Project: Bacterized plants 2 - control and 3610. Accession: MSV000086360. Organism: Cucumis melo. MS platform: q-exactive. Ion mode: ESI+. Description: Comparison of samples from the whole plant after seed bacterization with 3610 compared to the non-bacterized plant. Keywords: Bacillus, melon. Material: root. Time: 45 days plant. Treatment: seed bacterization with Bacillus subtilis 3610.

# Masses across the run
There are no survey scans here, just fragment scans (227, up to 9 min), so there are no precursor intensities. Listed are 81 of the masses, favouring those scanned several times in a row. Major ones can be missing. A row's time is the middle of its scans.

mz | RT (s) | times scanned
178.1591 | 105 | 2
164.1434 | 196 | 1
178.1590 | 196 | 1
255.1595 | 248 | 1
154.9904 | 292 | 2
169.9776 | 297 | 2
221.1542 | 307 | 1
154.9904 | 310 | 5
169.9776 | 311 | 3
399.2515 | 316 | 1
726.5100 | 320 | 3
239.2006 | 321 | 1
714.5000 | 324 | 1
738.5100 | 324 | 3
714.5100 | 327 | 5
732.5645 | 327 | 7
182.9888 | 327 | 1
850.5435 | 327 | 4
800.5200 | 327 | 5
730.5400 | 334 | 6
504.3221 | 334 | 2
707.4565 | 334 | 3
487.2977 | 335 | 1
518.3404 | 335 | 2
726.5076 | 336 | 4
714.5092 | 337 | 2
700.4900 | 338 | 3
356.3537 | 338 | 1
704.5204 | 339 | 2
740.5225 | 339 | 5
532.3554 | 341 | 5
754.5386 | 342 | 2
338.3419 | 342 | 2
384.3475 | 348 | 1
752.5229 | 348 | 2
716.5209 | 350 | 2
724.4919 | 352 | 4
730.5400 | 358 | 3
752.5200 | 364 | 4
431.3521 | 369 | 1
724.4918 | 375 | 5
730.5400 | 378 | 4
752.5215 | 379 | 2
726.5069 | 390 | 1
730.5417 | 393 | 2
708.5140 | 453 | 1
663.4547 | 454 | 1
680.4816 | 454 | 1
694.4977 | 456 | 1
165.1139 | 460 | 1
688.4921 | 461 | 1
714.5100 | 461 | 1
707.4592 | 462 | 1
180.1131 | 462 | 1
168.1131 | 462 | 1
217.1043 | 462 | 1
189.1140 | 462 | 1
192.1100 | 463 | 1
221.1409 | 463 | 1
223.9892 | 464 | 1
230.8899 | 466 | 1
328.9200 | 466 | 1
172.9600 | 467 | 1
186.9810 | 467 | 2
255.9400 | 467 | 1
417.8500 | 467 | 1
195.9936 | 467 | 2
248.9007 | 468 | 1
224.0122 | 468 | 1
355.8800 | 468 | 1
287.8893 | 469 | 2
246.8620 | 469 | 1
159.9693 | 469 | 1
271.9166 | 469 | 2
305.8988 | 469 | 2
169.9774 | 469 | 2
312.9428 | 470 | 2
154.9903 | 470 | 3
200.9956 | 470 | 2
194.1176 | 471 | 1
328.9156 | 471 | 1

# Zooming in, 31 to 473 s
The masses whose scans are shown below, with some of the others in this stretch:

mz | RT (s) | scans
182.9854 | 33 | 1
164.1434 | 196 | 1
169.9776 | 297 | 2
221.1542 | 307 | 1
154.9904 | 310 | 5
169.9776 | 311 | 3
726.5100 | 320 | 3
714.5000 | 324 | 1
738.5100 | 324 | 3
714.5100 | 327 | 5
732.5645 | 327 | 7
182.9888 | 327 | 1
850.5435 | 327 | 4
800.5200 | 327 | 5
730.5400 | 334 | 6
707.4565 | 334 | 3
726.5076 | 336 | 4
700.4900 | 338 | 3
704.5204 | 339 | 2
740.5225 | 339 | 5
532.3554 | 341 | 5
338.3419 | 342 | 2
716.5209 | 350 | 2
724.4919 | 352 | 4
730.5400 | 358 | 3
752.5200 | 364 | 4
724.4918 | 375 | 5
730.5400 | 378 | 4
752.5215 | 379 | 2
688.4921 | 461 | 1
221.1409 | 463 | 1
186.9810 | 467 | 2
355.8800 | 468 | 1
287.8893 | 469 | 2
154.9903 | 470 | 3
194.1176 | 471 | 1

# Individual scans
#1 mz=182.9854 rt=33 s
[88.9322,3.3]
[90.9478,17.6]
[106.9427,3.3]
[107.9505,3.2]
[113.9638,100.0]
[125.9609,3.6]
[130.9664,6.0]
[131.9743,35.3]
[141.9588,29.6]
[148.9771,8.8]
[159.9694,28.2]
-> Likely inorganic or metal-containing ion. Confidence 0.80.

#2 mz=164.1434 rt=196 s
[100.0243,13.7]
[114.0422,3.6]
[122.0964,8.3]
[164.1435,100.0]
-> Likely formula C11H17N ([M+H]+, ion C11H18N+).

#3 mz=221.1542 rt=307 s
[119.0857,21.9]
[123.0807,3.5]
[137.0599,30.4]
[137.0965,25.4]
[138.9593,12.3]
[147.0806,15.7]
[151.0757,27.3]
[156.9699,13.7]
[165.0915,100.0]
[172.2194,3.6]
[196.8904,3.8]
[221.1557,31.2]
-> Tentatively 2,6-Di-tert-butyl-1,4-benzoquinone, CC(C)(C)C1=CC(=O)C=C(C(C)(C)C)C1=O (C14H20O2, [M+H]+). Confidence 0.63.
Annotated peaks:
119.0857 = C9H11+
137.0599 = C8H9O2+ (C6H12 lost)
137.0965 = C9H13O+ (C5H8O lost)
147.0806 = C10H11O+ (C4H10O lost)
151.0757 = C9H11O2+ (C5H10 lost)
165.0915 = C10H13O2+ (C4H8 lost)
221.1557 = precursor
Chance of each structure for C14H20O2 [M+H]+:
2,6-Di-tert-butyl-1,4-benzoquinone, CC(C)(C)C1=CC(=O)C=C(C(C)(C)C)C1=O, p=63%
CC(C)(C)C1=CC(=O)C(C(C)(C)C)=CC1=O, p=7%
2,2,5,7,8-Pentamethyl-6-chromanol, Cc1c(C)c2c(c(C)c1O)CCC(C)(C)O2, p=6%
2,6-di(butan-2-yl)cyclohexa-2,5-diene-1,4-dione, CCC(C)C1=CC(=O)C=C(C(C)CC)C1=O, p=4%
other, p=20%

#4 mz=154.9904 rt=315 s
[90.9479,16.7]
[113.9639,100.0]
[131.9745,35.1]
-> Likely inorganic or metal-containing ion. Confidence 0.80.

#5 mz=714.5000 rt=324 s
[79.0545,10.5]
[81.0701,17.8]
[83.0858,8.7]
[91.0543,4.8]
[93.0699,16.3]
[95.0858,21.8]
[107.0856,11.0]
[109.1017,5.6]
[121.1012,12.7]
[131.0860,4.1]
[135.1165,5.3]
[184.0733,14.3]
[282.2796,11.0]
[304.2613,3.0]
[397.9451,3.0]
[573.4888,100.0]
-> Fragments with one fitting formula: 135.1165 C10H15+, 121.1012 C9H13+, 109.1017 C8H13+, 107.0856 C8H11+, 95.0858 C7H11+, 93.0699 C7H9+, 83.0858 C6H11+, 81.0701 C6H9+, 79.0545 C6H7+.

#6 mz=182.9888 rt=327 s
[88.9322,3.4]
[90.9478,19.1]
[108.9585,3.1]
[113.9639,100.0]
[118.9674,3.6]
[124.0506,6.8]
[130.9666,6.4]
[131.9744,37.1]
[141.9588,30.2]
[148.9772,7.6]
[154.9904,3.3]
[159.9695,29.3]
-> Likely inorganic or metal-containing ion. Confidence 0.80.

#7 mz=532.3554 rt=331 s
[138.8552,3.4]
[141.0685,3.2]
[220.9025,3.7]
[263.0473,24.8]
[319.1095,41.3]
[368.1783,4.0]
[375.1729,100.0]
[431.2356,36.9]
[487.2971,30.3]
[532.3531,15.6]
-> Precursor loses C2H7N to 487.2971. Tentative formulas, best first: C31H51NO4P+, score 0.87. The first would be C31H50NO4P as [M+H]+. If C31H51NO4P+: assigned product ions: 487.2971 C29H44O4P+, 431.2356 C25H36O4P+, 375.1729 C21H28O4P+, 319.1095 C17H20O4P+, 263.0473 C13H12O4P+.

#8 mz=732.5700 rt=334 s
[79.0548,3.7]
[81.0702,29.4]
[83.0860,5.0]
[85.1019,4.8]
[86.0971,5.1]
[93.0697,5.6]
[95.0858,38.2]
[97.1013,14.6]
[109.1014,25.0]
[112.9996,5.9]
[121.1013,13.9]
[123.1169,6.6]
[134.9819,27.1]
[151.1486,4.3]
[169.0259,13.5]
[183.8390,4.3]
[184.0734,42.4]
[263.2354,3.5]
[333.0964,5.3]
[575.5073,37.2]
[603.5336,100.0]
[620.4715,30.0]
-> Fragments with one fitting formula: 123.1169 C9H15+, 121.1013 C9H13+, 109.1014 C8H13+, 97.1013 C7H13+, 95.0858 C7H11+, 93.0697 C7H9+, 86.0971 C5H12N+, 81.0702 C6H9+. Tentative formulas, best first: C44H79NO5P+, score 0.23.

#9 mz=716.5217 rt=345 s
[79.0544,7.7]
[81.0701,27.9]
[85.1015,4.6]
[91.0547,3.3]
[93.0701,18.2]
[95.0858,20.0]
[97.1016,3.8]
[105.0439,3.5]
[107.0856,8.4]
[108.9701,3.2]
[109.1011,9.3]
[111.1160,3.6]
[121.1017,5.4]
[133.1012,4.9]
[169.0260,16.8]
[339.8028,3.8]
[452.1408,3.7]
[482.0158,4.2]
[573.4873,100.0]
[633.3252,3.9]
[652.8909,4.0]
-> Likely formula C39H71O8P ([M+NH4]+, ion C39H75NO8P+). Confidence 0.97. Class: Glycerophospholipids.
Annotated peaks:
79.0544 = C6H7+
81.0701 = C6H9+
85.1015 = C6H13+
93.0701 = C7H9+
95.0858 = C7H11+
107.0856 = C8H11+
109.1011 = C8H13+
121.1017 = C9H13+
133.1012 = C10H13+
169.0260 = C4H10O5P+
573.4873 = C37H65O4+

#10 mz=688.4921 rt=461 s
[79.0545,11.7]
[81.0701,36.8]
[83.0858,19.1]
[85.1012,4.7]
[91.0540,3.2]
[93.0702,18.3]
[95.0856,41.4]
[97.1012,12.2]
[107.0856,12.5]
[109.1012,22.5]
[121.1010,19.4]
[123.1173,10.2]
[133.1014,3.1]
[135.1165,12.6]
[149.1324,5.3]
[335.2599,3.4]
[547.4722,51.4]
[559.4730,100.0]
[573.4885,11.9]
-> phosphatidylethanolamine; PE 32:2; C37H70NO8P; [M+H]+.
Annotated peaks:
79.0545 = C6H7+
81.0701 = C6H9+
83.0858 = C6H11+
85.1012 = C6H13+
93.0702 = C7H9+
95.0856 = C7H11+
97.1012 = C7H13+
107.0856 = C8H11+
109.1012 = C8H13+
121.1010 = C9H13+
123.1173 = C9H15+
135.1165 = C10H15+
149.1324 = C11H17+
547.4722 = C35H63O4+
559.4730 = C36H63O4+

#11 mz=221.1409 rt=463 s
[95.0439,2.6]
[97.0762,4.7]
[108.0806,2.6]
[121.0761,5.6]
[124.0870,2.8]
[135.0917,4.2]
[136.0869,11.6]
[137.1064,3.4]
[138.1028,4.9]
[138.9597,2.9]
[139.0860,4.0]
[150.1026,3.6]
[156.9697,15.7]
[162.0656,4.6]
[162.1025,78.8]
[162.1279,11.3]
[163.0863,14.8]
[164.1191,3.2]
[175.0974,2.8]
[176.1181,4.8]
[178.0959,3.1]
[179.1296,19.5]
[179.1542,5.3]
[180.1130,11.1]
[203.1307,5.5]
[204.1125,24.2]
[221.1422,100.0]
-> Ion formula probably C11H17N4O+. Another ion of the same compound would help confirm this. Confidence 0.53.
Annotated peaks:
97.0762 = C5H9N2+
121.0761 = C7H9N2+
135.0917 = C8H11N2+ (C3H6N2O lost)
136.0869 = C7H10N3+ (C4H7NO lost)
138.1028 = C7H12N3+ (C4H5NO lost)
139.0860 = C7H11N2O+ (C4H6N2 lost)
150.1026 = C8H12N3+ (C3H5NO lost)
162.0656 = C8H8N3O+ (C3H9N lost)
162.1025 = C9H12N3+ (C2H5NO lost)
163.0863 = C9H11N2O+ (C2H6N2 lost)
164.1191 = C9H14N3+ (C2H3NO lost)
176.1181 = C10H14N3+ (CH3NO lost)
179.1296 = C9H15N4+ (C2H2O lost)
180.1130 = C9H14N3O+ (C2H3N lost)
204.1125 = C11H14N3O+ (NH3 lost)
221.1422 = precursor

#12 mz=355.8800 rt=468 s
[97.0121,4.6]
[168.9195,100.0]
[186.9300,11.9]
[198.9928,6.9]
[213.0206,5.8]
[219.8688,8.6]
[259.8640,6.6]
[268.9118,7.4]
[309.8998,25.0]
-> Likely inorganic or metal-containing ion. Confidence 0.80.

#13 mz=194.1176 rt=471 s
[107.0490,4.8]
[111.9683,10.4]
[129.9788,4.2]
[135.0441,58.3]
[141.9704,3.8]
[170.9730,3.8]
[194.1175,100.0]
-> Ion formula C11H16NO2+; adduct and structure open. This scan alone may not settle the call. Confidence 0.98.
Annotated peaks:
107.0490 = C7H7O+ (C4H9NO lost)
135.0441 = C8H7O2+ (C3H9N lost)
194.1175 = precursor
Chance of each structure for C11H16NO2 [M]+:
(4-carboxyphenyl)methyl-trimethylazanium, C[N+](C)(C)Cc1ccc(C(=O)O)cc1, p=33%
other, p=67%

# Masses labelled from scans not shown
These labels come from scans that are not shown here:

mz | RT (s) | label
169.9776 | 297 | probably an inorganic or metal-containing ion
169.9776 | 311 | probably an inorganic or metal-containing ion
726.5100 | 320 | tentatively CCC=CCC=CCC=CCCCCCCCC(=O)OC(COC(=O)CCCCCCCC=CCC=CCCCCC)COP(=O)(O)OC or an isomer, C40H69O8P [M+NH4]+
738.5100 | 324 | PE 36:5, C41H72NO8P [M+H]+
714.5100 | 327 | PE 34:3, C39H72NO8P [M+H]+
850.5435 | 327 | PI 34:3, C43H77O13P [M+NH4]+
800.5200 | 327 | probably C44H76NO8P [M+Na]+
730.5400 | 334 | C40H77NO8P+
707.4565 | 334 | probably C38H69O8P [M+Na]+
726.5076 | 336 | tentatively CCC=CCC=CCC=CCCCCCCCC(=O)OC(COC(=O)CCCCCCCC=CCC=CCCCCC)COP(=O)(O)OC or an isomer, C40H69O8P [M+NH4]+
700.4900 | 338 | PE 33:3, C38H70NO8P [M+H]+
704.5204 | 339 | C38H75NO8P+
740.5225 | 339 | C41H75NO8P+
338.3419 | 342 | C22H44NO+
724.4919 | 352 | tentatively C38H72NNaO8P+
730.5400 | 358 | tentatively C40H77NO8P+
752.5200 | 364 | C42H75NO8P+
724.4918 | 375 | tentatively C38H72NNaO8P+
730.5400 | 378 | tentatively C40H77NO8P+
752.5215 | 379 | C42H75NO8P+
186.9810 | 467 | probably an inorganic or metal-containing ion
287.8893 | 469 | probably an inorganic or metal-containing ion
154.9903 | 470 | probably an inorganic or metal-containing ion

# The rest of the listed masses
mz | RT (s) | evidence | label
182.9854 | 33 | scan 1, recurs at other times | probably an inorganic or metal-containing ion (perhaps background, or a peak's tail)
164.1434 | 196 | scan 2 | probably C11H17N [M+H]+
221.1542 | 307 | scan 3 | tentatively 2,6-Di-tert-butyl-1,4-benzoquinone, C14H20O2 [M+H]+, usually a lab contaminant
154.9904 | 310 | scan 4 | probably an inorganic or metal-containing ion
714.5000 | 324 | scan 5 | unknown
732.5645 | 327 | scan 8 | unknown
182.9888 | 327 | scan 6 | probably an inorganic or metal-containing ion
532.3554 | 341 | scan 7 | unknown
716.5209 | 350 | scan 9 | probably C39H71O8P [M+NH4]+
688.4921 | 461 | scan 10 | PE 32:2, C37H70NO8P [M+H]+
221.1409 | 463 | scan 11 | tentatively C11H17N4O+
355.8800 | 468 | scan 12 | probably an inorganic or metal-containing ion
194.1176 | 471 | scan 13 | probably C11H16NO2+